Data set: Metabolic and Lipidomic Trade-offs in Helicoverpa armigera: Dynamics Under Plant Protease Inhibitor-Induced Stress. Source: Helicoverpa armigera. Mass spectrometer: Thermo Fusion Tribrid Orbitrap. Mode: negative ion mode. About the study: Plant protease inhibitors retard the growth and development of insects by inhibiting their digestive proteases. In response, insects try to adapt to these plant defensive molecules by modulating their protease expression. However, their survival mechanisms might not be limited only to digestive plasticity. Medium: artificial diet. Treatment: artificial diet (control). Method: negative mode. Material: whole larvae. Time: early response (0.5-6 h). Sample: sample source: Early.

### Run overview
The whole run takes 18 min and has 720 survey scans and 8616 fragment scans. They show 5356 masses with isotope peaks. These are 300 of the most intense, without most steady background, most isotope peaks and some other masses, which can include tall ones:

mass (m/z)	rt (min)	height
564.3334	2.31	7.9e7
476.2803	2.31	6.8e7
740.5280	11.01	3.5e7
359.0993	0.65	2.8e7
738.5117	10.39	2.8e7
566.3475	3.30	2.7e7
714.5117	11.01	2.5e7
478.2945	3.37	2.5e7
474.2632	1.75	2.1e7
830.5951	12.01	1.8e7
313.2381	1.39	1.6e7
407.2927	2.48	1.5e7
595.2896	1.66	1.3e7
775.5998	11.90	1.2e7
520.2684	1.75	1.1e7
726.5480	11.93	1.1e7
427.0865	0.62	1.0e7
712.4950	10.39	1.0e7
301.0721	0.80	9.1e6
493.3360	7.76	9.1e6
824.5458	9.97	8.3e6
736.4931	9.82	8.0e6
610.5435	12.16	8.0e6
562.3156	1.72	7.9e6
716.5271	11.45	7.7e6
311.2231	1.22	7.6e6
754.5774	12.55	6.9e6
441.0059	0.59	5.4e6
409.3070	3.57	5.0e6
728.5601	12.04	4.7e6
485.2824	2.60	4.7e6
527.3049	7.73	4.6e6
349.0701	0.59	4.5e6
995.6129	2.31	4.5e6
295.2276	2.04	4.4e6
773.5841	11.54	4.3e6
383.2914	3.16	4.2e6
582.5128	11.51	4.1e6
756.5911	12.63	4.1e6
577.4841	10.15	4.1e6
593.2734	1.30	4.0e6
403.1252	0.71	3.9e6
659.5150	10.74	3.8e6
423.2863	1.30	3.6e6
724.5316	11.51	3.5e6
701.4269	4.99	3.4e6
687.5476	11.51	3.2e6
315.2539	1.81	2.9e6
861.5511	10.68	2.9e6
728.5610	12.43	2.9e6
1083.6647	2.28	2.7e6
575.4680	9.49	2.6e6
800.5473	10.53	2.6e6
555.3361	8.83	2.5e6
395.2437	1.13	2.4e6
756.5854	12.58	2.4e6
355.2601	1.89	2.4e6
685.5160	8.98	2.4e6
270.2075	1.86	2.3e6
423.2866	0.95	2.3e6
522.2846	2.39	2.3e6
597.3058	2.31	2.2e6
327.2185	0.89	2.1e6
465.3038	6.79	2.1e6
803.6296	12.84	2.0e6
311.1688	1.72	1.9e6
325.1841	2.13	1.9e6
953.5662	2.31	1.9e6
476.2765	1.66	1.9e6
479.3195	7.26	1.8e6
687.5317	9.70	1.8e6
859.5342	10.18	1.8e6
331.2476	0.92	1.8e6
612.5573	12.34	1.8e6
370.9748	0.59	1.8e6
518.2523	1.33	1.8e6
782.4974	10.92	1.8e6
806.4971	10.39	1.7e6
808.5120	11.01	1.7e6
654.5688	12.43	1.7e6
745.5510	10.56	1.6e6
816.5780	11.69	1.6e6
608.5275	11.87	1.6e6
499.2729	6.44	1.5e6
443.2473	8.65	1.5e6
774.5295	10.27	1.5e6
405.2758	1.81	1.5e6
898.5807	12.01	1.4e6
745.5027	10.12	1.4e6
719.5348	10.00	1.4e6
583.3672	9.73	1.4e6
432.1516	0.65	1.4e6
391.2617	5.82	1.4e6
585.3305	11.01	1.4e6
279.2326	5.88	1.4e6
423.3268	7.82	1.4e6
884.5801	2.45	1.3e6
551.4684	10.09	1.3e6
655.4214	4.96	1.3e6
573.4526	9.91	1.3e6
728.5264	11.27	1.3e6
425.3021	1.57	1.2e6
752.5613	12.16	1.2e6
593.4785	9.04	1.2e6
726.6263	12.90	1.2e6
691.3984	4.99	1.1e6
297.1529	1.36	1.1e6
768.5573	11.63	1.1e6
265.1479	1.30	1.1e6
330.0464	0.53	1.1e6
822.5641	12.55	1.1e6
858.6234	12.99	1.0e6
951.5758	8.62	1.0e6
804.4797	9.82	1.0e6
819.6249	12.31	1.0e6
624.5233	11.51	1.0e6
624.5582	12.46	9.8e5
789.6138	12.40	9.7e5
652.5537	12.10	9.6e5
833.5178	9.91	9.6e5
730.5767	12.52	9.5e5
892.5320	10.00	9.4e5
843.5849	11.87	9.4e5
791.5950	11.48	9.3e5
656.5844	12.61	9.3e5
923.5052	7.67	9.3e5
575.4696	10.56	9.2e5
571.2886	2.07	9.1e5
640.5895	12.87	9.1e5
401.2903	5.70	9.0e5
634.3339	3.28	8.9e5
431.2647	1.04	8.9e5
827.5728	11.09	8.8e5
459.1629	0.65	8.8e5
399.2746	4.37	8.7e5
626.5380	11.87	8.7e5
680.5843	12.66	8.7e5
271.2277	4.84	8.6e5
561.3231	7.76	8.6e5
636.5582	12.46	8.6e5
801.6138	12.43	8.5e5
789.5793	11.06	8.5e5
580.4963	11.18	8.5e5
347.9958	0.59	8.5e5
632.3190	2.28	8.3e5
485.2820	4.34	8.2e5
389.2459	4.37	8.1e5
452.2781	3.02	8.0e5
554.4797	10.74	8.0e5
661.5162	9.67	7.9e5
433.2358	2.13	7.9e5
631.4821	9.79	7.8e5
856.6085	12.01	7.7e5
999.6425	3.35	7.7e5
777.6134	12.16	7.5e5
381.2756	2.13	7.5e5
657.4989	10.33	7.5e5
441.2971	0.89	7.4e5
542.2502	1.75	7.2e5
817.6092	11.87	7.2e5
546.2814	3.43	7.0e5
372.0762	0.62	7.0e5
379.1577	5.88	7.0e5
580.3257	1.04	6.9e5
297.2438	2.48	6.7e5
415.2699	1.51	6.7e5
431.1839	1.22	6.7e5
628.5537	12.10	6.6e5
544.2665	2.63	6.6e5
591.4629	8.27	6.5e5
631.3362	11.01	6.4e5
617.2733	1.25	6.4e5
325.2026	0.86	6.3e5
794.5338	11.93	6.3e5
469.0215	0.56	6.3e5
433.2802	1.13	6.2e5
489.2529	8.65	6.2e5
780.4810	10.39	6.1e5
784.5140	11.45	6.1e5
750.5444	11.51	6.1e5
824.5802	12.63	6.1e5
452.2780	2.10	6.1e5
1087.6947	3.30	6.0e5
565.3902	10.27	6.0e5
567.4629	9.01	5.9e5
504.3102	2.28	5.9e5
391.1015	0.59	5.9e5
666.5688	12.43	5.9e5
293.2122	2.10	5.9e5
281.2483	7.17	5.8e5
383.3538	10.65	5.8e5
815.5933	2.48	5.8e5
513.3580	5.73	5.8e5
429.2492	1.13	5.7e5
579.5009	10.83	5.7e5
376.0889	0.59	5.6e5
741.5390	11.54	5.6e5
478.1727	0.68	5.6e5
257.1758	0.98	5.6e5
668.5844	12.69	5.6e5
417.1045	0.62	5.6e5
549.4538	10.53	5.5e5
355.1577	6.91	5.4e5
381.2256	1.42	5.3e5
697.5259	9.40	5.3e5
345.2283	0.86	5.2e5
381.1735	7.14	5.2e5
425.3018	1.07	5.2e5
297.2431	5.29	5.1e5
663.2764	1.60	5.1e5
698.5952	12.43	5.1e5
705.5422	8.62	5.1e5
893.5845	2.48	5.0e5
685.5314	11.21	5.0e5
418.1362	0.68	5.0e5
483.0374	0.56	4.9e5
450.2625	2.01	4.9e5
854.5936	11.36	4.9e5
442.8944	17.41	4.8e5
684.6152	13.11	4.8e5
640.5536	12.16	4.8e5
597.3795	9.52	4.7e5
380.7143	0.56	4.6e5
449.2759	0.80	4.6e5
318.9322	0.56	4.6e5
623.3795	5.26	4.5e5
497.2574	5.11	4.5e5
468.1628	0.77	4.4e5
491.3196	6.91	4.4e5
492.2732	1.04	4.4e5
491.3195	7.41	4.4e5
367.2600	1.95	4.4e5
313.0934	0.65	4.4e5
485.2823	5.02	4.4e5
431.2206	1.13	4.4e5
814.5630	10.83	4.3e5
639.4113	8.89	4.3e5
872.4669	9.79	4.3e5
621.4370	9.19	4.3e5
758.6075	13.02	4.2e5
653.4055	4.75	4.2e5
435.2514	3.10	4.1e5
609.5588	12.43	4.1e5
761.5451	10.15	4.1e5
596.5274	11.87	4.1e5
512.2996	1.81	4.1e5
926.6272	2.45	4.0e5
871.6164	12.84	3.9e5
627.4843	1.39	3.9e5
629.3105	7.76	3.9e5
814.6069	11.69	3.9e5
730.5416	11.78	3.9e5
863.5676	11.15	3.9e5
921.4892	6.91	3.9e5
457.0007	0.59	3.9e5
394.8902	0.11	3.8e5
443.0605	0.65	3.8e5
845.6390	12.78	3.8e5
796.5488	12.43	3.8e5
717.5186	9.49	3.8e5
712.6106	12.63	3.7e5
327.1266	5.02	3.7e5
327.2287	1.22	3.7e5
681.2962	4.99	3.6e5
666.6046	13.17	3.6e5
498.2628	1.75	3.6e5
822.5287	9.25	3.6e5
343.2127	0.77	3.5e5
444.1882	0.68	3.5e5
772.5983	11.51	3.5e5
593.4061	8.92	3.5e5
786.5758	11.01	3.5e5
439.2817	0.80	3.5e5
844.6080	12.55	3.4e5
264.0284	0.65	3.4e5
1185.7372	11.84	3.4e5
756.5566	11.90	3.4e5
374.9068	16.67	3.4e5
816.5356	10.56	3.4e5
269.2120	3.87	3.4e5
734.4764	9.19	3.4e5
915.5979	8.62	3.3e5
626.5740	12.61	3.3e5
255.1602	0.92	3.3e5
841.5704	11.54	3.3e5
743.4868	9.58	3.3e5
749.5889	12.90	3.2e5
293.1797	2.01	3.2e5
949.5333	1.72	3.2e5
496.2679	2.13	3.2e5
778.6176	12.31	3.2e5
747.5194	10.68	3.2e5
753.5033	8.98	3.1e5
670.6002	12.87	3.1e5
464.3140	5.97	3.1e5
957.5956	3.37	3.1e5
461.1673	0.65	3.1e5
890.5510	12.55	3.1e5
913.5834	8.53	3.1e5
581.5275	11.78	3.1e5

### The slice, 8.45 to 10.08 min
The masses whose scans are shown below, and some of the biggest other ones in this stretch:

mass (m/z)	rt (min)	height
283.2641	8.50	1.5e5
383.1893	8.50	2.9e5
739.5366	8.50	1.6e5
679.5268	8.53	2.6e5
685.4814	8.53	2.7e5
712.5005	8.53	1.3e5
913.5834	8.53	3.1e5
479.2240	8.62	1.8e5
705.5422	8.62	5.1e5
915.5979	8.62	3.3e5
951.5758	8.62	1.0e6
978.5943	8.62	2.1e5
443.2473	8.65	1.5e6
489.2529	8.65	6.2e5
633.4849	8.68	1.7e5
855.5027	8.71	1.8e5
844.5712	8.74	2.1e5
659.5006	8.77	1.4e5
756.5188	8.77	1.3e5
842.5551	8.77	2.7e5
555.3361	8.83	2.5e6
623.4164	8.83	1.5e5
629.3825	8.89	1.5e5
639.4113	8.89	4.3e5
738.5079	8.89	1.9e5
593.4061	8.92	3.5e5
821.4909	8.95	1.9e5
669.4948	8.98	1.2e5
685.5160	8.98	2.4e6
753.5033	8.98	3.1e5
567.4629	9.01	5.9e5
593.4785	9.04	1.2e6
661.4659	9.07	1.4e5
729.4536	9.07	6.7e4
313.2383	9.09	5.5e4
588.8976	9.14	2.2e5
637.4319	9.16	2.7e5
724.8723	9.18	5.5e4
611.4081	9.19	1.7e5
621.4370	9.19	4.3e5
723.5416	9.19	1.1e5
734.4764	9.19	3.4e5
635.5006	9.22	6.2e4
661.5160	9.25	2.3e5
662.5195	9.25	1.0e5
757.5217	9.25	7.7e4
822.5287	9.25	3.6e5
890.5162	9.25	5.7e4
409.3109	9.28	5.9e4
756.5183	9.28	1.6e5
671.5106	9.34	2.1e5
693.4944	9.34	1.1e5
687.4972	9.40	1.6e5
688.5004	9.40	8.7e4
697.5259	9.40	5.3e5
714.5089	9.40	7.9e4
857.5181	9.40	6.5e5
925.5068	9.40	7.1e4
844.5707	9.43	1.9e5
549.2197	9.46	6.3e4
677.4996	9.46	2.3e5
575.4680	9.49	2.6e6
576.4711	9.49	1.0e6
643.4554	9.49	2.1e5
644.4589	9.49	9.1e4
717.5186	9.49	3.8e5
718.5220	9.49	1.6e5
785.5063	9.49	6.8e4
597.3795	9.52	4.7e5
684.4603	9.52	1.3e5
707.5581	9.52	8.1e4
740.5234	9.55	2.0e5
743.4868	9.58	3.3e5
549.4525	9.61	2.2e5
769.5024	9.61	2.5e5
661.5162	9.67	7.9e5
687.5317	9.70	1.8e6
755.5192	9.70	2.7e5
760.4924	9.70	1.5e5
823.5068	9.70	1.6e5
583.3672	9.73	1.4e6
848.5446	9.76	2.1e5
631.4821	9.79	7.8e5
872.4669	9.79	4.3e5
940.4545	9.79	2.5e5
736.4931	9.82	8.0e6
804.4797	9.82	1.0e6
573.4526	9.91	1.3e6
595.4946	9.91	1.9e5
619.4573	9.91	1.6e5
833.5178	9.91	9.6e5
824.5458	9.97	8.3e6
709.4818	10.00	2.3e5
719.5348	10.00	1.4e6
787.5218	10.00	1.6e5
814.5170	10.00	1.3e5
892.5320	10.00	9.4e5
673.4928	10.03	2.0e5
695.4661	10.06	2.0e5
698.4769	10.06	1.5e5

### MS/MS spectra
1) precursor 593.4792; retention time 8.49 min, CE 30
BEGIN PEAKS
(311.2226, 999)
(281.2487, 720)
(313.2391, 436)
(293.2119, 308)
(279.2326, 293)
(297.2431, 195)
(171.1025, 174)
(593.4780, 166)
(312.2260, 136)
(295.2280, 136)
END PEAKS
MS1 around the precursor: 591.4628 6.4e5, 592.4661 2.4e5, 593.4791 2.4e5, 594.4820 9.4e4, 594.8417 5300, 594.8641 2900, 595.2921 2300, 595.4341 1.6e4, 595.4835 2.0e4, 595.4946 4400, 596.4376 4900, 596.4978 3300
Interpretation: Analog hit: *OC(CCCCCCCCC)CCCCCCCC(=O)O with * = one 17:1 acyl chain | [M-H]- | delta +43.9898 | +CO2. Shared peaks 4, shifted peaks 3. Likely C36H66O6, observed as [M-H]-. Treat the relationship as a lead only.
Annotated peaks: 279.2326 C18H31O2- | 281.2487 C18H33O2- | 297.2431 C18H33O3- | 311.2226 C18H31O4- | 313.2391 C18H33O4- | 593.4780 C36H65O6- precursor

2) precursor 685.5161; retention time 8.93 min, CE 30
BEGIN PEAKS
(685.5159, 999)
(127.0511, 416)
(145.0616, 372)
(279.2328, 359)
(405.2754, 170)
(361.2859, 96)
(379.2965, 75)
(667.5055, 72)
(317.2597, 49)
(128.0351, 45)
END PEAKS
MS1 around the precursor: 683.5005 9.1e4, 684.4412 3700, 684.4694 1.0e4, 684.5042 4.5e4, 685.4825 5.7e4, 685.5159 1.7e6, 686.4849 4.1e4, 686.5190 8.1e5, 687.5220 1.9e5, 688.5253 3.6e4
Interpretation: Ion formula C41H69N2O6-; adduct and structure open.
Annotated peaks: 127.0511 C5H7N2O2- | 128.0351 C5H6NO3- | 145.0616 C5H9N2O3- | 279.2328 C18H31O2- | 317.2597 C20H33N2O- | 361.2859 C22H37N2O2- | 379.2965 C22H39N2O3- | 405.2754 C23H37N2O4- | 667.5055 C41H67N2O5- loss of H2O | 685.5159 C41H69N2O6- precursor

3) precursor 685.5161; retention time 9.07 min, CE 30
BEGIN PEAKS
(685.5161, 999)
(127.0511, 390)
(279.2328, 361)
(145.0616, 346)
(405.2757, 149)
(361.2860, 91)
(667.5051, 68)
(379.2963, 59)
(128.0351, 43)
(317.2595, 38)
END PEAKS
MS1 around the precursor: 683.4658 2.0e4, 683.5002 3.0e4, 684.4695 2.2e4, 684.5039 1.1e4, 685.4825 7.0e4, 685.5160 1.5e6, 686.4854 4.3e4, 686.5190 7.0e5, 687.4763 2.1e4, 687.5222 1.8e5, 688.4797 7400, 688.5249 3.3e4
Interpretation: Ion formula C41H69N2O6-; adduct and structure open. Likely class: Carboxylic acids and derivatives.
Annotated peaks: 127.0511 C5H7N2O2- | 128.0351 C5H6NO3- | 145.0616 C5H9N2O3- | 279.2328 C18H31O2- | 317.2595 C20H33N2O- | 361.2860 C22H37N2O2- | 379.2963 C22H39N2O3- | 405.2757 C23H37N2O4- | 667.5051 C41H67N2O5- loss of H2O | 685.5161 C41H69N2O6- precursor

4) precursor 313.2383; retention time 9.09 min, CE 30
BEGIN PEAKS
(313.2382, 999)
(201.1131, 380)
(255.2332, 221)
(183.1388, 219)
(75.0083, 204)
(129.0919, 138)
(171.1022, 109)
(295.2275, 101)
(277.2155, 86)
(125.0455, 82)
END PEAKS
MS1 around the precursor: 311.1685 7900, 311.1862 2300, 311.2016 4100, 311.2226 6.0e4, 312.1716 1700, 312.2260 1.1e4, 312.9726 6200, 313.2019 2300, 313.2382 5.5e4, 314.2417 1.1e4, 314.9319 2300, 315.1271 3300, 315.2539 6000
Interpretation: Ion formula C18H33O4-; adduct and structure open.
Annotated peaks: 75.0083 C2H3O3- | 129.0919 C7H13O2- | 171.1022 C9H15O3- | 183.1388 C11H19O2- | 201.1131 C10H17O4- | 255.2332 C16H31O2- loss of C2H2O2 | 277.2155 C18H29O2- loss of 2 H2O | 295.2275 C18H31O3- loss of H2O | 313.2382 C18H33O4- precursor

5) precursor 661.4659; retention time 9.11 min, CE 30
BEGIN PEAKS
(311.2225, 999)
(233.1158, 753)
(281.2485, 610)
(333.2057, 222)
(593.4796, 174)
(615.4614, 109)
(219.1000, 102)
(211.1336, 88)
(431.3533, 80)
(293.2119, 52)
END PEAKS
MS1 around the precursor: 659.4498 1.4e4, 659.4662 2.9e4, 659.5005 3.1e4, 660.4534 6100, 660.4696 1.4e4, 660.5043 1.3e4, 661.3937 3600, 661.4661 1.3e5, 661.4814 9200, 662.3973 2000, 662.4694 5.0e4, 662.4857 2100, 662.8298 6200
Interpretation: This mass peaks at the same time as that of scan 1, and the two masses fit one molecule, C36H66O6, as [M-H]- there and [M-H+HCOONa]- here. The ion is then C37H66NaO8-.
Annotated peaks: 211.1336 C12H19O3- | 219.1000 C11H16NaO3- | 233.1158 C12H18NaO3- | 281.2485 C18H33O2- | 293.2119 C18H29O3- | 311.2225 C18H31O4- | 431.3533 C28H47O3- | 615.4614 C36H64NaO6- loss of CH2O2

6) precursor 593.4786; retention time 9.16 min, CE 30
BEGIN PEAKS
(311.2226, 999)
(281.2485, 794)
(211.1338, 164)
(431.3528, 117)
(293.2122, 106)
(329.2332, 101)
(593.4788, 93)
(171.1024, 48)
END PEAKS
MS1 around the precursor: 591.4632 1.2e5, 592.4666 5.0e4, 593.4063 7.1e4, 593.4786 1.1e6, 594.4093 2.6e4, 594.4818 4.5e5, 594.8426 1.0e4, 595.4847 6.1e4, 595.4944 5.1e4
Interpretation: Ion formula C36H65O6-; adduct and structure open. Likely class: Fatty Acyls.
Annotated peaks: 171.1024 C9H15O3- | 211.1338 C12H19O3- | 281.2485 C18H33O2- | 293.2122 C18H29O3- | 311.2226 C18H31O4- | 329.2332 C18H33O5- | 431.3528 C28H47O3- | 593.4788 C36H65O6- precursor

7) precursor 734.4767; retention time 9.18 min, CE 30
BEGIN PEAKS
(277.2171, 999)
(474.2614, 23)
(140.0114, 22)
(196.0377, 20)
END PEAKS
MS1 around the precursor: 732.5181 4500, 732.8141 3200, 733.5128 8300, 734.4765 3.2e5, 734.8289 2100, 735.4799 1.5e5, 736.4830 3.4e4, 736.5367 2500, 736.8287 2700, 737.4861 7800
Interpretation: Likely formula C41H70NO8P ([M-H]-, ion C41H69NO8P-).
Annotated peaks: 277.2171 C18H29O2-

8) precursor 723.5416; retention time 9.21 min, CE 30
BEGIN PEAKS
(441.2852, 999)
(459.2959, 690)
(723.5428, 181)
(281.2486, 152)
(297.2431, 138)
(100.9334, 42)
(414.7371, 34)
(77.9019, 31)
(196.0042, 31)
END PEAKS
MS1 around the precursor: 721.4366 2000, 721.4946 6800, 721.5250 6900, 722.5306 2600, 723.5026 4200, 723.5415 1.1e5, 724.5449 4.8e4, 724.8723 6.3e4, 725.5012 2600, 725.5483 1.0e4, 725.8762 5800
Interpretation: Likely formula C42H76O9 ([M-H]-, ion C42H75O9-).
Annotated peaks: 281.2486 C18H33O2- | 297.2431 C18H33O3- | 441.2852 C24H41O7- | 459.2959 C24H43O8- | 723.5428 C42H75O9- precursor
Possible structures for C42H76O9 [M-H]- (probability): CCCCCCCCC=CCCCCCCCC(=O)OCC1OC(OCCCCCCCCC=CCCCCCCCC(=O)O)C(O)C(O)C1O (in silico) (0.07) | CCCCCCCCC=CCCCCCCCC(=O)OCC1OC(OC(C)CCCCCCC=CCCCCCCCC(=O)O)C(O)C(O)C1O (in silico) (0.04) | other (0.89)

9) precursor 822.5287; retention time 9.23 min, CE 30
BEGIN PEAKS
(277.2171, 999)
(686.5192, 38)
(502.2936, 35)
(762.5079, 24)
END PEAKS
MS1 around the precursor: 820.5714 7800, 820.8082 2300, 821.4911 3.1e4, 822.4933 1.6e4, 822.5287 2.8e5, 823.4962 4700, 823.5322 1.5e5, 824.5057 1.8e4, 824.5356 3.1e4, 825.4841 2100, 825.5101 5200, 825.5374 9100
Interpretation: A weak lead: PC 36:6, C44H76NO8P, [M+HCOO]-.
Annotated peaks: 277.2171 C18H29O2-

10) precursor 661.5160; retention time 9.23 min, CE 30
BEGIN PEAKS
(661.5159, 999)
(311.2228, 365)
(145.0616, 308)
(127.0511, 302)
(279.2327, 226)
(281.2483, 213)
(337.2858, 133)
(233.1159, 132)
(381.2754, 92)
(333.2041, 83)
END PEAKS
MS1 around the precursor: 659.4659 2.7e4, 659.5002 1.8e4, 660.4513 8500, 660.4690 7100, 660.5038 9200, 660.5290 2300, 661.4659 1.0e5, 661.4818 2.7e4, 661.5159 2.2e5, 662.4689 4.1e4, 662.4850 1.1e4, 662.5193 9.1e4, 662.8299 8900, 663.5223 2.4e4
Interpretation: Best ion formula, uncertain: C39H69N2O6-.
Annotated peaks: 127.0511 C5H7N2O2- | 145.0616 C5H9N2O3- | 279.2327 C18H31O2- | 281.2483 C18H33O2- | 311.2228 C18H31O4- | 333.2041 C15H29N2O6- | 337.2858 C20H37N2O2- | 381.2754 C21H37N2O4- | 661.5159 C39H69N2O6- precursor
Possible structures for C39H70N2O6 [M-H]- (probability): CCCCCC=CCC=CCCCCCCCC(=O)OC(CCCCCCCC)CCCCCCC(=O)NC(CCC(N)=O)C(=O)O (in silico) (0.09) | CCCCCC=CCC=CCCCCCCCC(=O)OC(CCCCCCC)CCCCCCCC(=O)NC(CCC(N)=O)C(=O)O (in silico) (0.03) | other (0.88)

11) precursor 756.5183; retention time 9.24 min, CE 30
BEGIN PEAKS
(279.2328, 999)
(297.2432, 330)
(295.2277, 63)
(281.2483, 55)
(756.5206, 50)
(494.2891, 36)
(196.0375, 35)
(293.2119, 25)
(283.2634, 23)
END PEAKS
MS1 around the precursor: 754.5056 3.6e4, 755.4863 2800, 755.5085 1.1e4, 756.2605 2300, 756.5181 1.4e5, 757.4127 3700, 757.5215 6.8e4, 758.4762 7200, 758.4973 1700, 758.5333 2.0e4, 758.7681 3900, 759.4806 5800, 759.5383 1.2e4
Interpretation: Likely formula C41H76NO9P ([M-H]-, ion C41H75NO9P-). Likely class: Glycerophospholipids.
Annotated peaks: 279.2328 C18H31O2- | 281.2483 C18H33O2- | 295.2277 C18H31O3- | 297.2432 C18H33O3- | 756.5206 C41H75NO9P- precursor

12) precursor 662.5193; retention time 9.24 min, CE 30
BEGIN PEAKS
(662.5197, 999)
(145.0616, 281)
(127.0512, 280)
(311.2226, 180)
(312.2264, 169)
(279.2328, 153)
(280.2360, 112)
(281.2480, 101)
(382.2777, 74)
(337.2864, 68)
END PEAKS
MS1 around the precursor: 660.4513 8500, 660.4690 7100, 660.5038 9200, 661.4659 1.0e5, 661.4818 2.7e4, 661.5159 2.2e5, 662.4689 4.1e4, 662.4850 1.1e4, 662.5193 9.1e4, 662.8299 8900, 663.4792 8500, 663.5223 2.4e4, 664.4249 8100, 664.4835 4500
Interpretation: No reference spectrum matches. No formula scored well.

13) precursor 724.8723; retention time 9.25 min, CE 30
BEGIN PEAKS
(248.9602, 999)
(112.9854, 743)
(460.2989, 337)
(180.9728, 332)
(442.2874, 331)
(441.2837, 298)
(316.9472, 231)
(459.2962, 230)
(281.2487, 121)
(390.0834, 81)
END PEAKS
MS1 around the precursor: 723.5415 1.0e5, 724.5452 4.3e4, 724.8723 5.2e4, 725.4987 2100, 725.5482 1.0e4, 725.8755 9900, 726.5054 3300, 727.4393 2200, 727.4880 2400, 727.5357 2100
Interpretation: Reads as salt cluster ion (C11H7O18F6Na8-).

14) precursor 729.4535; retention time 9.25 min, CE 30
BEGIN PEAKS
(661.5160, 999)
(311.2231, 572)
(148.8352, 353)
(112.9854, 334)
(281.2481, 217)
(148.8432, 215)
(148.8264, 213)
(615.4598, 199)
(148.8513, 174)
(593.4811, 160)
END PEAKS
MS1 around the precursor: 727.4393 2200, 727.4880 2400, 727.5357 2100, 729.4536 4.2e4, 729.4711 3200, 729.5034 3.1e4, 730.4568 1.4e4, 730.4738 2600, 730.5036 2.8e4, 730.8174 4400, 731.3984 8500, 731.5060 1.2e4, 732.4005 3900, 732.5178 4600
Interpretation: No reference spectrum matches. No formula scored well.

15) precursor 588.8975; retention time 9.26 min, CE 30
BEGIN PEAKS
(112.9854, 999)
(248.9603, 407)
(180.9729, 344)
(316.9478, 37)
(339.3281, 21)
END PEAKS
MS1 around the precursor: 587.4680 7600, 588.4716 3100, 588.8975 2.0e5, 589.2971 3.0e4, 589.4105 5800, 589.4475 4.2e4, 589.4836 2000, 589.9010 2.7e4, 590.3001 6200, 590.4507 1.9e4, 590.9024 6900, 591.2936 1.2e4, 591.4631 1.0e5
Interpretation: Reads as inorganic or metal-containing ion.

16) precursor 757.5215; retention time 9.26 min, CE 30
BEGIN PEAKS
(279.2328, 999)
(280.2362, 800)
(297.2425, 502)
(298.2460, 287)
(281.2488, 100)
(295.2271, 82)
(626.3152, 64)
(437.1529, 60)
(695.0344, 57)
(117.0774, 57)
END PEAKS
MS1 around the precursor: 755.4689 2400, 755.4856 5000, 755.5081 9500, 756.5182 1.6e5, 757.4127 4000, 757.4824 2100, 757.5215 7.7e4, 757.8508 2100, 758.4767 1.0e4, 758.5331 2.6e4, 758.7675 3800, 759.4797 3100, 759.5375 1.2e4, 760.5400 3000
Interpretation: [M-H]- of C41H76NO9P; a weak lead is CCCCCC=CCC=CCCCCCCCC(=O)OC(COC(=O)CCCCCCC)COP(=O)(O)OCCNC(=O)CCCCCCCCC or something close to it. Likely class: Glycerophospholipids. What was isolated is the M+1 isotope of that ion.

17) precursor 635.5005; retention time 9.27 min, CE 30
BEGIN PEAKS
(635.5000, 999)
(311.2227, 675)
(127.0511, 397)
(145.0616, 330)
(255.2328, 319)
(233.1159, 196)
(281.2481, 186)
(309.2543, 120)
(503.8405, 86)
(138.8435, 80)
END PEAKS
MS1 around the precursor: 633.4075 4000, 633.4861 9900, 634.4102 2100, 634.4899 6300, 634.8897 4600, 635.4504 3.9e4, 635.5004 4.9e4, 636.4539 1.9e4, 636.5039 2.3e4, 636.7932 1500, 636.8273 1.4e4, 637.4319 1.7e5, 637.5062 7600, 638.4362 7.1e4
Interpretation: Likely formula C37H68N2O6 ([M-H]-, ion C37H67N2O6-).
Annotated peaks: 127.0511 C5H7N2O2- | 145.0616 C5H9N2O3- | 255.2328 C16H31O2- | 281.2481 C18H33O2- | 309.2543 C18H33N2O2- | 311.2227 C18H31O4- | 635.5000 C37H67N2O6- precursor

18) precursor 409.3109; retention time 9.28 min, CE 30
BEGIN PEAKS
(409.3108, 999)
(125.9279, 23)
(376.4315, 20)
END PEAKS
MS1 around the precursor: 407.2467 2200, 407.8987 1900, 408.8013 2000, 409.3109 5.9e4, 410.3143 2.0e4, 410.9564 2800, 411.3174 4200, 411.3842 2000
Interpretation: Best ion formula, uncertain: C28H41O2-. A better scan would help confirm this.

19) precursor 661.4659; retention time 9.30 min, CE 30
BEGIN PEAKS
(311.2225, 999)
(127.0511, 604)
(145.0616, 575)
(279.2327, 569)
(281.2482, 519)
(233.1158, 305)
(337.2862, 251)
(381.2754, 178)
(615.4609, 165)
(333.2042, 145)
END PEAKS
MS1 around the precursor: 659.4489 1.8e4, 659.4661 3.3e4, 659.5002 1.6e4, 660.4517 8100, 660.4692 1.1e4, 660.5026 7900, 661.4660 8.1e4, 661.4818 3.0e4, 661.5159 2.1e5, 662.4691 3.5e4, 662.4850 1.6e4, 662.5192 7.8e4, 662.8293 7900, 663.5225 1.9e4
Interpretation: This mass peaks at the same time as that of scan 1, and the two masses fit one molecule, C36H66O6, as [M-H]- there and [M-H+HCOONa]- here. That would make the ion C37H66NaO8-.
Annotated peaks: 233.1158 C12H18NaO3- | 279.2327 C18H31O2- | 281.2482 C18H33O2- | 311.2225 C18H31O4- | 333.2042 C18H30NaO4- | 381.2754 C24H38NaO2- | 615.4609 C36H64NaO6- loss of CH2O2

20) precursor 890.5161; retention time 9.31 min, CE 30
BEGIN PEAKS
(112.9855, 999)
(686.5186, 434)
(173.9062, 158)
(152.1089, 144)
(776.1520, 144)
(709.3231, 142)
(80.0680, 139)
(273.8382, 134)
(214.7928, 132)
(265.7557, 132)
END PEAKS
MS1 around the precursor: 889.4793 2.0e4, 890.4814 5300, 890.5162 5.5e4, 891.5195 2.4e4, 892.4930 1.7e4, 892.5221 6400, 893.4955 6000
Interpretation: Comes out with scan 9, and together they fit one molecule, C44H76NO8P, as [M+HCOO]- there and [M+HCOO+HCOONa]- here. The ion is then C46H78NNaO12P-.
Annotated peaks: 112.9855 C2H2NaO4- | 152.1089 C9H14NO- | 709.3231 C33H53NNaO12P-•

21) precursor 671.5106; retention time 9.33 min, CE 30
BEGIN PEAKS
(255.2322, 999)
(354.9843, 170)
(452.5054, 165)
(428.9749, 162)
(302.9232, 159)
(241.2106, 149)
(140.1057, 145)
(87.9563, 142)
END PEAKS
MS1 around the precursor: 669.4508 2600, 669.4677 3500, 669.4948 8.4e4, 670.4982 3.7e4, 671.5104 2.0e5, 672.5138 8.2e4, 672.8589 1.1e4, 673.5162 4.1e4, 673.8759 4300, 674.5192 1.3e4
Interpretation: Best ion formula, uncertain: C38H71O9-. A better scan would help confirm this.

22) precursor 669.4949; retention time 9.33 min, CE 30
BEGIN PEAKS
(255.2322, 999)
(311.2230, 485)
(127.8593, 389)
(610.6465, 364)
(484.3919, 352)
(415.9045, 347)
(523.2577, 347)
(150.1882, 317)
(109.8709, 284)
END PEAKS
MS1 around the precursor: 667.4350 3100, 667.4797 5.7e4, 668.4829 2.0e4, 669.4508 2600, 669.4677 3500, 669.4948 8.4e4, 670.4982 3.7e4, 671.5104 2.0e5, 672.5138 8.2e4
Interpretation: Best ion formula, uncertain: C38H69O9-. A better scan would help confirm this. Some main peaks are unassigned, so the spectrum may be mixed.

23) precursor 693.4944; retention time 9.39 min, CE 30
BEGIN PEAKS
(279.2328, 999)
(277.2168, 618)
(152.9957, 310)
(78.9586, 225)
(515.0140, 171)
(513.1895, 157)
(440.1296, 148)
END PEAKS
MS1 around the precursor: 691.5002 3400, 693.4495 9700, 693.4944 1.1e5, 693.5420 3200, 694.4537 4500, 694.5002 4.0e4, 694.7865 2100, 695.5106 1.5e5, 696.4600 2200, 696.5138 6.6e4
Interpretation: Best ion formula, uncertain: C38H70NaO9-. Another ion of the same compound would help confirm this.
Annotated peaks: 277.2168 C18H29O2- | 279.2328 C18H31O2-

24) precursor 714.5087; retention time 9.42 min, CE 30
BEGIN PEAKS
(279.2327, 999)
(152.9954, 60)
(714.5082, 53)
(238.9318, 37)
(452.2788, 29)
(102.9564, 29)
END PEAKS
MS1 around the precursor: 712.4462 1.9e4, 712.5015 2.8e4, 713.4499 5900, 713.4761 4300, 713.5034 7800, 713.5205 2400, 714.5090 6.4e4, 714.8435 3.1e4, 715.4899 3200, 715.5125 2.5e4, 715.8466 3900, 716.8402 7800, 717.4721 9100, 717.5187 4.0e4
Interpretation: Likely formula C39H74NO8P ([M-H]-, ion C39H73NO8P-). Likely class: Glycerophospholipids.
Annotated peaks: 152.9954 C3H6O5P- | 279.2327 C18H31O2- | 714.5082 C39H73NO8P- precursor
Possible structures for C39H74NO8P [M-H]- (probability): CCCCCC=CCC=CCCCCCCCC(=O)OCC(O)COP(=O)(O)OCCNC(=O)CCCCCCCCCCCCCCC (0.20) | other (0.80)

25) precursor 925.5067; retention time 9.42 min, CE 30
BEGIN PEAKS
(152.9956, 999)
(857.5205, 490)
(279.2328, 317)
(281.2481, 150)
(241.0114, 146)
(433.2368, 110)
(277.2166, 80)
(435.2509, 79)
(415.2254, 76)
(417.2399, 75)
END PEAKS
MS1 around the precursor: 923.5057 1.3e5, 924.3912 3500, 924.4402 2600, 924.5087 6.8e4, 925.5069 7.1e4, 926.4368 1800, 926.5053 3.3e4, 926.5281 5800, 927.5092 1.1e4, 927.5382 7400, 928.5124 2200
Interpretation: Likely DLCL 36:4, CCCCCC=CC=CCCCCCCCCC(=O)OCC(O)COP(=O)(O)OCC(O)COP(=O)(O)OCC(O)COC(=O)CCCCCCCCC=CC=CCCCCC or a close isomer (C45H82O15P2, [M-H]-). What was isolated is the M+2 isotope of that ion.

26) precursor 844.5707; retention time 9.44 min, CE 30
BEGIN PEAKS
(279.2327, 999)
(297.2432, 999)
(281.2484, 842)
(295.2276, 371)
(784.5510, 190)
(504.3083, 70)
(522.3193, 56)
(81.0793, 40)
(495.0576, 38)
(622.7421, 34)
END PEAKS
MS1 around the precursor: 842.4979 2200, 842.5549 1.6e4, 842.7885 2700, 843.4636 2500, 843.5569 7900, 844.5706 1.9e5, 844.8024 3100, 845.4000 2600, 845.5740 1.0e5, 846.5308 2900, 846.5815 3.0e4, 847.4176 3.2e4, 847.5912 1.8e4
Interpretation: Probably PC 36:3;O, C44H82NO9P, as [M+HCOO]-.
Annotated peaks: 279.2327 C18H31O2- | 281.2484 C18H33O2- | 295.2276 C18H31O3- | 297.2432 C18H33O3- | 504.3083 C25H47NO7P- | 522.3193 C25H49NO8P- | 784.5510 C43H79NO9P- loss of C2H4O2

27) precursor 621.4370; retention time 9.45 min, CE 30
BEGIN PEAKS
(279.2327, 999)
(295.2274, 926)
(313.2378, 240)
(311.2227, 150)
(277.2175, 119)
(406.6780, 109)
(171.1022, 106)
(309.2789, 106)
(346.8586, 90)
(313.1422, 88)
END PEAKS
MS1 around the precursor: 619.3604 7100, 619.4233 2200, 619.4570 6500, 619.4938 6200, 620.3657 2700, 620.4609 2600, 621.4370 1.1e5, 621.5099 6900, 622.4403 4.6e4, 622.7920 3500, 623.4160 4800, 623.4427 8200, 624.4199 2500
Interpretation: Ion formula C36H61O8-; adduct and structure open. A better scan would help confirm this.
Annotated peaks: 171.1022 C9H15O3- | 277.2175 C18H29O2- | 279.2327 C18H31O2- | 295.2274 C18H31O3- | 309.2789 C20H37O2- | 311.2227 C18H31O4- | 313.2378 C18H33O4-
Possible structures for C35H60O6 [M+HCOO]- (probability): Daucosterol, CCC(CCC(C)C1CCC2C3CC=C4CC(OC5OC(CO)C(O)C(O)C5O)CCC4(C)C3CCC12C)C(C)C (0.31) | other (0.69)

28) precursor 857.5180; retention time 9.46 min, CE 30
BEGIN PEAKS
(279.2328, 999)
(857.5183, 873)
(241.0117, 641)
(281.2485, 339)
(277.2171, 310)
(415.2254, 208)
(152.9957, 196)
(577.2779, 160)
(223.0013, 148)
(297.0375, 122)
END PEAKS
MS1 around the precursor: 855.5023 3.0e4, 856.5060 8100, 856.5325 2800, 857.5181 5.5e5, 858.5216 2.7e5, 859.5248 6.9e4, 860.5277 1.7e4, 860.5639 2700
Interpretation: The fragments point to phosphatidylinositol: PI 18:2_18:2, C45H79O13P, [M-H]-.
Annotated peaks: 152.9957 C3H6O5P- | 223.0013 C6H8O7P- | 241.0117 C6H10O8P- | 277.2171 C18H29O2- | 279.2328 C18H31O2- | 281.2485 C18H33O2- | 297.0375 C9H14O9P- | 577.2779 C27H46O11P- | 857.5183 C45H78O13P- precursor

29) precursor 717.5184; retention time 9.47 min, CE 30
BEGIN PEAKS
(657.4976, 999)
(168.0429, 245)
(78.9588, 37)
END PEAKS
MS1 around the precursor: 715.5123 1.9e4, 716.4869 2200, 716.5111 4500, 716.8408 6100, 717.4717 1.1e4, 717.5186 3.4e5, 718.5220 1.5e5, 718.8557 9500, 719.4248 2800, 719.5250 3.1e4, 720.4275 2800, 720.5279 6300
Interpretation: Ion formula C38H74N2O8P-; adduct and structure open. Likely class: Sphingolipids.
Annotated peaks: 168.0429 C4H11NO4P- | 657.4976 C36H70N2O6P- loss of C2H4O2

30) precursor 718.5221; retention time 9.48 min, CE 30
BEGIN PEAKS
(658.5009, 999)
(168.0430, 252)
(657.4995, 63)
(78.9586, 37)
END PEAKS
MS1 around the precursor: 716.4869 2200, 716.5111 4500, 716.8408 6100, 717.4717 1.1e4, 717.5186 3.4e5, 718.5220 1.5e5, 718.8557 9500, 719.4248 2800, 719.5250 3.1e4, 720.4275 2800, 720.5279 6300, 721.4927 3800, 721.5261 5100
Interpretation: Ion formula C38H74N2O8P-; adduct and structure open. What was isolated is the M+1 isotope of that ion.

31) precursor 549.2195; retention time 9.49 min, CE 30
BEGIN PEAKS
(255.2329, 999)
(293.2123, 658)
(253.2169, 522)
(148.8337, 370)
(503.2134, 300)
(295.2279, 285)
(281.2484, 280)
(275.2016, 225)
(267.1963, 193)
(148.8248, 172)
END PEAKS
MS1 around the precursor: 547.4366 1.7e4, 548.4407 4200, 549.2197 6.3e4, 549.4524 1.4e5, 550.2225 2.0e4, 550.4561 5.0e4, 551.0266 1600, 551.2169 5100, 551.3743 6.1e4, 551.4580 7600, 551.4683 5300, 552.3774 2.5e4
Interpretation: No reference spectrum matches. Formula candidates: C24H37O14- 0.72. If C24H37O14-: fragments: 503.2134 C23H35O12-, 295.2279 C18H31O3-, 293.2123 C18H29O3-, 281.2484 C18H33O2-, 275.2016 C18H27O2-, 267.1963 C16H27O3-, 255.2329 C16H31O2-, 253.2169 C16H29O2-. Neutral losses: CH2O2 to 503.2134. The spectrum may be mixed.

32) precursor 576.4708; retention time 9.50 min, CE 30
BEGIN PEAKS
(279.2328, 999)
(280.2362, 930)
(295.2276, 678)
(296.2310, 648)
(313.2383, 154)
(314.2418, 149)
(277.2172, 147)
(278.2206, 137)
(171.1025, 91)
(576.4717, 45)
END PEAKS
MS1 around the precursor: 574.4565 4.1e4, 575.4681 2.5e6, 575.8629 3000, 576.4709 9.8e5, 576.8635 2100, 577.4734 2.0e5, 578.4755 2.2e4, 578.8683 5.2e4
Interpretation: Ion formula C36H63O5-; adduct and structure open. Likely class: Fatty Acyls. What was isolated is the M+1 isotope of that ion.

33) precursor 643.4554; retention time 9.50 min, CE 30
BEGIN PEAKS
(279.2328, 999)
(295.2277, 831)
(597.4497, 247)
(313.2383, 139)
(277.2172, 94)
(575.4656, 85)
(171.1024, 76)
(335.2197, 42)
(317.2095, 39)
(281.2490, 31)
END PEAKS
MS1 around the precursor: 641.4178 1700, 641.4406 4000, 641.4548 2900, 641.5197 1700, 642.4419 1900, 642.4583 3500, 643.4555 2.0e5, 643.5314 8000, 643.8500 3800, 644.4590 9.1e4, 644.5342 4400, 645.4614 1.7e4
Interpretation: Ion formula C37H64NaO7-; adduct and structure open. Likely class: Fatty Acyls. Another ion of the same compound would help confirm this.
Annotated peaks: 171.1024 C9H15O3- | 277.2172 C18H29O2- | 279.2328 C18H31O2- | 295.2277 C18H31O3- | 313.2383 C18H33O4- | 335.2197 C18H32NaO4- | 597.4497 C36H62NaO5- loss of CH2O2

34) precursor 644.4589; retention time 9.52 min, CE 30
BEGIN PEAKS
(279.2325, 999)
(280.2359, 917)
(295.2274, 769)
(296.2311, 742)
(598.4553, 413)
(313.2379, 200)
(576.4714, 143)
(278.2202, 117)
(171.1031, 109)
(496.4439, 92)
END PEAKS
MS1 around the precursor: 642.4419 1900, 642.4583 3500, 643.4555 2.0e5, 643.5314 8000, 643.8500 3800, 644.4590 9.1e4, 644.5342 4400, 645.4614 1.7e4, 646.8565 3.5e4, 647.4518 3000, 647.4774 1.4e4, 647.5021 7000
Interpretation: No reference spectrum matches. No formula scored well. Neutral losses: CH2O2 to 598.4553.

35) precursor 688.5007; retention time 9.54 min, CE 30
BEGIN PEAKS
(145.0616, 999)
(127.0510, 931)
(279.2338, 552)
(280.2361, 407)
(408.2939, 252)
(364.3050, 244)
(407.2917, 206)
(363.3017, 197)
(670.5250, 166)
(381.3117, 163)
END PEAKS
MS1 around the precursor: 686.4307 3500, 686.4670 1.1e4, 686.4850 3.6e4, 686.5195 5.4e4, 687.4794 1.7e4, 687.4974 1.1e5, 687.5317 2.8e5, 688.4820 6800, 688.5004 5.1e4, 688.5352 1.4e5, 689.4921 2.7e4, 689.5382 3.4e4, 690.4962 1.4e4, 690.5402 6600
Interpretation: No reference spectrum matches. No formula scored well. The spectrum may be mixed.

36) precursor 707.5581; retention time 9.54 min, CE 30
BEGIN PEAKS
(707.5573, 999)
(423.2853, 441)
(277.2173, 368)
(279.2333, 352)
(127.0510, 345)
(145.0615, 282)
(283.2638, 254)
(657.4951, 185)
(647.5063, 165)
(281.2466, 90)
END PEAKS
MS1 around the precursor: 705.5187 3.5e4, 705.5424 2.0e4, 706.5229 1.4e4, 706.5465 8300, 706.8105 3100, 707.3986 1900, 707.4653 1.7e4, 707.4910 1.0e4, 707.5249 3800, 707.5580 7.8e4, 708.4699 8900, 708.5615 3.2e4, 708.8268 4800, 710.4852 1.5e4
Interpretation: Best ion formula, uncertain: C41H75N2O7-.
Annotated peaks: 127.0510 C5H7N2O2- | 145.0615 C5H9N2O3- | 277.2173 C18H29O2- | 279.2333 C18H31O2- | 283.2638 C18H35O2- | 423.2853 C23H39N2O5- | 657.4951 C40H67NO6-• | 707.5573 C41H75N2O7- precursor

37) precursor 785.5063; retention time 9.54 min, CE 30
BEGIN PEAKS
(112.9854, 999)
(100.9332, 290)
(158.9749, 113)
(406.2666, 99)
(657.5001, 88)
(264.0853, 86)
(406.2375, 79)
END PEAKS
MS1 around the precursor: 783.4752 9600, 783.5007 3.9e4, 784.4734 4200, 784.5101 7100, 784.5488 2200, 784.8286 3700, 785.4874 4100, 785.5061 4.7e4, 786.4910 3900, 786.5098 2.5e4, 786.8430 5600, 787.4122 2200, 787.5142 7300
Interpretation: Best ion formula, uncertain: C39H75N2NaO10P-. Another ion of the same compound would help confirm this.
Annotated peaks: 112.9854 C2H2NaO4-

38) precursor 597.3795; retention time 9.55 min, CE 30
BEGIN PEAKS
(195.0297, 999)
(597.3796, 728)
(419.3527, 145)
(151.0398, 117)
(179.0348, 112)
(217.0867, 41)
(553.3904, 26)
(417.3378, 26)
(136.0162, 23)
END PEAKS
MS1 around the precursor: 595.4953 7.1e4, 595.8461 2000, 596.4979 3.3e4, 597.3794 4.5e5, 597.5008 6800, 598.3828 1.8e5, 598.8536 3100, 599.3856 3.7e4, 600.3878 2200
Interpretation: Likely formula C35H52O5 ([M+HCOO]-, ion C36H53O7-). Another ion of the same compound would help confirm this.
Annotated peaks: 151.0398 C8H7O3- | 179.0348 C9H7O4- | 195.0297 C9H7O5- | 217.0867 C13H13O3- | 419.3527 C27H47O3- | 597.3796 C36H53O7- precursor

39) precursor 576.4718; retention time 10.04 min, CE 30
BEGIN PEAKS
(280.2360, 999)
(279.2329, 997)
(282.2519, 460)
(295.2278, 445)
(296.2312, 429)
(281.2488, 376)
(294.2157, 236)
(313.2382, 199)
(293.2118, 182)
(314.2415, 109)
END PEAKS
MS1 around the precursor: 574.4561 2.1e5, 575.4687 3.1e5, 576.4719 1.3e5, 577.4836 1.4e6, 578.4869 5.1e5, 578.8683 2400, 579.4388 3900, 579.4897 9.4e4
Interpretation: Likely formula C36H64O5 ([M-H]-, ion C36H63O5-). What was isolated is the M+1 isotope of that ion.

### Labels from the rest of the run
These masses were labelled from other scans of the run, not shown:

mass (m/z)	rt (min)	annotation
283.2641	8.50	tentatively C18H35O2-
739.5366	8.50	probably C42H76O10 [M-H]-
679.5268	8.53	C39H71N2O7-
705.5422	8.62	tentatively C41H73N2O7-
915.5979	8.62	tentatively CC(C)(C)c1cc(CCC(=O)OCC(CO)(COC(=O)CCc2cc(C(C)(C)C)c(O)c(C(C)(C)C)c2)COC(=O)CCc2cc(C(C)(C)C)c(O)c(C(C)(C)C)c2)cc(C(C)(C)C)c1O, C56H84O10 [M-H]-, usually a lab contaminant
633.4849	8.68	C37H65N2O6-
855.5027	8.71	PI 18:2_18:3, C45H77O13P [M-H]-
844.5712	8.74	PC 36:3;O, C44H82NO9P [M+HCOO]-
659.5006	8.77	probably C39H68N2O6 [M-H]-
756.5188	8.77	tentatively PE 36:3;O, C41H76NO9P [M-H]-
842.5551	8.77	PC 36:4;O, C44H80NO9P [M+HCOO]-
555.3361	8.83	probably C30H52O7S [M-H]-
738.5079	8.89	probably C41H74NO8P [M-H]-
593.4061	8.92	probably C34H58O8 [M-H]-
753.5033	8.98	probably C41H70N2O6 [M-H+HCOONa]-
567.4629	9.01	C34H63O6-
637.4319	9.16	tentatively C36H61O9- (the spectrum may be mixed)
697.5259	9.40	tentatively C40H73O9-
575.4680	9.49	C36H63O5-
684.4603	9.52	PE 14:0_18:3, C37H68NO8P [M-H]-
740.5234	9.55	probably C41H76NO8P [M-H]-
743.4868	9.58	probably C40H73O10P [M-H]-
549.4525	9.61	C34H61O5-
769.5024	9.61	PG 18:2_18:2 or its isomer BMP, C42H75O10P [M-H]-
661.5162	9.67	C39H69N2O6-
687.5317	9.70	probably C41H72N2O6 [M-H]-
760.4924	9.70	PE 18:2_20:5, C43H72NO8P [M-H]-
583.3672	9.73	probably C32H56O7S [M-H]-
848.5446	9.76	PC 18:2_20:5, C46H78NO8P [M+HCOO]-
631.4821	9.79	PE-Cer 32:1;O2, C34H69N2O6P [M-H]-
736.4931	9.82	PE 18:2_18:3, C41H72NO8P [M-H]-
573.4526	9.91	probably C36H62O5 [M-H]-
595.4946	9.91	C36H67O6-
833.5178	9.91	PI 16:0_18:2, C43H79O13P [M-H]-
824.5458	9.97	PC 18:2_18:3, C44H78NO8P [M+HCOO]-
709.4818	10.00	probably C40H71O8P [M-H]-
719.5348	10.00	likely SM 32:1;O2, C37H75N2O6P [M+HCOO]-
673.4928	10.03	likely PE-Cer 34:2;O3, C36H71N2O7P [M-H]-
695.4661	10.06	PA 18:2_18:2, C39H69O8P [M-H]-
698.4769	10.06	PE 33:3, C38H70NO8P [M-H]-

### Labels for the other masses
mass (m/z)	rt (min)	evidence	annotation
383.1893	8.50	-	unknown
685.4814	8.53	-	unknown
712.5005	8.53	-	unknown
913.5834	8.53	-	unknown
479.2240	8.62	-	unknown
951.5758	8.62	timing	probably [M+Cl]- of the molecule that gives 915.5979 (C56H84O10), usually a lab contaminant
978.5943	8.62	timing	probably [M+NO3]- of the molecule that gives 915.5979 (C56H84O10), usually a lab contaminant
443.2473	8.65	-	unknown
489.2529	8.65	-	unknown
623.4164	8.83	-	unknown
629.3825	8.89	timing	probably [M+Cl]- of the molecule that gives 593.4061 (C34H58O8)
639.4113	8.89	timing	probably [M+HCOO]- of the molecule that gives 593.4061 (C34H58O8)
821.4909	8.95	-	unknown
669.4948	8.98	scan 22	tentatively C38H69O9- (the spectrum may be mixed)
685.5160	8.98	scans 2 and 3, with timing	probably [M-H]- of the molecule that gives 753.5033 (C41H70N2O6)
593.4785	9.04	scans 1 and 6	probably C36H66O6 [M-H]-
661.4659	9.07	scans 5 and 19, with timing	probably [M-H+HCOONa]- of the molecule that gives 593.4785 (C36H66O6)
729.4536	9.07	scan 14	unknown
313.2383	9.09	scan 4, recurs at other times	C18H33O4- (perhaps background, or a peak's tail)
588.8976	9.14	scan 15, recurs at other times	probably an inorganic or metal-containing ion (perhaps background, or a peak's tail)
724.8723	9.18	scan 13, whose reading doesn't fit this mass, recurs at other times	unknown (perhaps background, or a peak's tail)
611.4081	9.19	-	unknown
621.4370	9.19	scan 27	probably C36H61O8-
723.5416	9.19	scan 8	probably C42H76O9 [M-H]-
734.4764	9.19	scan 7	probably C41H70NO8P [M-H]-
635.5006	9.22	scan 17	probably C37H68N2O6 [M-H]-
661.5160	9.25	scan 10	tentatively C39H69N2O6-
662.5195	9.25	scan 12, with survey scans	probably an isotope peak of 661.5160
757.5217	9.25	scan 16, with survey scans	probably an isotope peak of 756.5183
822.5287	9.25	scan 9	tentatively PC 36:6, C44H76NO8P [M+HCOO]-
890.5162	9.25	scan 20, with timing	probably [M+HCOO+HCOONa]- of the molecule that gives 822.5287 (tentatively PC 36:6)
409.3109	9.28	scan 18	tentatively C28H41O2-
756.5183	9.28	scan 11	probably C41H76NO9P [M-H]-
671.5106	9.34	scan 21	tentatively C38H71O9-
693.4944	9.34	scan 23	tentatively C38H70NaO9-
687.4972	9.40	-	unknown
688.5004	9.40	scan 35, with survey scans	probably an isotope peak of 687.4972
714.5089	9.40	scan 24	probably C39H74NO8P [M-H]-
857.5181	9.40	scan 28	PI 18:2_18:2, C45H79O13P [M-H]-
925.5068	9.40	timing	probably [M-H+HCOONa]- of the molecule that gives 857.5181 (PI 18:2_18:2)
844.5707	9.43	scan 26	likely PC 36:3;O, C44H82NO9P [M+HCOO]-
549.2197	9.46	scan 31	unknown
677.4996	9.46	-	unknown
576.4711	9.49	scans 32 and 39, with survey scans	probably an isotope peak of 575.4680
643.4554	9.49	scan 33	probably C37H64NaO7-
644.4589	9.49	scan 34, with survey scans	probably an isotope peak of 643.4554
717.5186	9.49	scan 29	C38H74N2O8P-
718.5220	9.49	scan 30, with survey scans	probably an isotope peak of 717.5186
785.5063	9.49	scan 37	tentatively C39H75N2NaO10P-
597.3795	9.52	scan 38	probably C35H52O5 [M+HCOO]-
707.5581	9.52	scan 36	tentatively C41H75N2O7-
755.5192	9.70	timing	probably [M-H+HCOONa]- of the molecule that gives 687.5317 (C41H72N2O6)
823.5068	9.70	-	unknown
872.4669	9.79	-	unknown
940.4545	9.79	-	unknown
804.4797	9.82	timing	probably [M-H+HCOONa]- of the molecule that gives 736.4931 (PE 18:2_18:3)
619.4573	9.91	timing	probably [M+HCOO]- of the molecule that gives 573.4526 (C36H62O5)
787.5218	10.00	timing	probably [M+HCOO+HCOONa]- of the molecule that gives 719.5348 (likely SM 32:1;O2)
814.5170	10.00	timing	probably [M+Cl]- of the molecule that gives 824.5458 (PC 18:2_18:3)
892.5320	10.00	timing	probably [M+HCOO+HCOONa]- of the molecule that gives 824.5458 (PC 18:2_18:3)

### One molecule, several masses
- At 8.62 min, 3 masses probably come from one molecule, tentatively CC(C)(C)c1cc(CCC(=O)OCC(CO)(COC(=O)CCc2cc(C(C)(C)C)c(O)c(C(C)(C)C)c2)COC(=O)CCc2cc(C(C)(C)C)c(O)c(C(C)(C)C)c2)cc(C(C)(C)C)c1O (C56H84O10), usually a lab contaminant: 915.5979 [M-H]-, 951.5758 [M+Cl]- and 978.5943 [M+NO3]-.
- At 8.92 min, 3 masses probably come from one molecule, C34H58O8: 593.4061 [M-H]-, 639.4113 [M+HCOO]- and 629.3825 [M+Cl]-.
- At 8.98 min, 2 masses probably come from one molecule, C41H70N2O6: 753.5033 [M-H+HCOONa]- and 685.5160 [M-H]-.
- At 9.04 min, 2 masses probably come from one molecule, C36H66O6: 593.4785 [M-H]- and 661.4659 [M-H+HCOONa]-.
- At 9.25 min, 2 masses probably come from one molecule, tentatively PC 36:6 (C44H76NO8P): 822.5287 [M+HCOO]- and 890.5162 [M+HCOO+HCOONa]-.
- At 9.40 min, 2 masses probably come from one molecule, PI 18:2_18:2 (C45H79O13P): 857.5181 [M-H]- and 925.5068 [M-H+HCOONa]-.
- At 9.70 min, 2 masses probably come from one molecule, C41H72N2O6: 687.5317 [M-H]- and 755.5192 [M-H+HCOONa]-.
- At 9.82 min, 2 masses probably come from one molecule, PE 18:2_18:3 (C41H72NO8P): 736.4931 [M-H]- and 804.4797 [M-H+HCOONa]-.
- At 9.91 min, 2 masses probably come from one molecule, C36H62O5: 573.4526 [M-H]- and 619.4573 [M+HCOO]-.
- At 9.97 min, 3 masses probably come from one molecule, PC 18:2_18:3 (C44H78NO8P): 824.5458 [M+HCOO]-, 814.5170 [M+Cl]- and 892.5320 [M+HCOO+HCOONa]-.
- At 10.00 min, 2 masses probably come from one molecule, likely SM 32:1;O2 (C37H75N2O6P): 719.5348 [M+HCOO]- and 787.5218 [M+HCOO+HCOONa]-.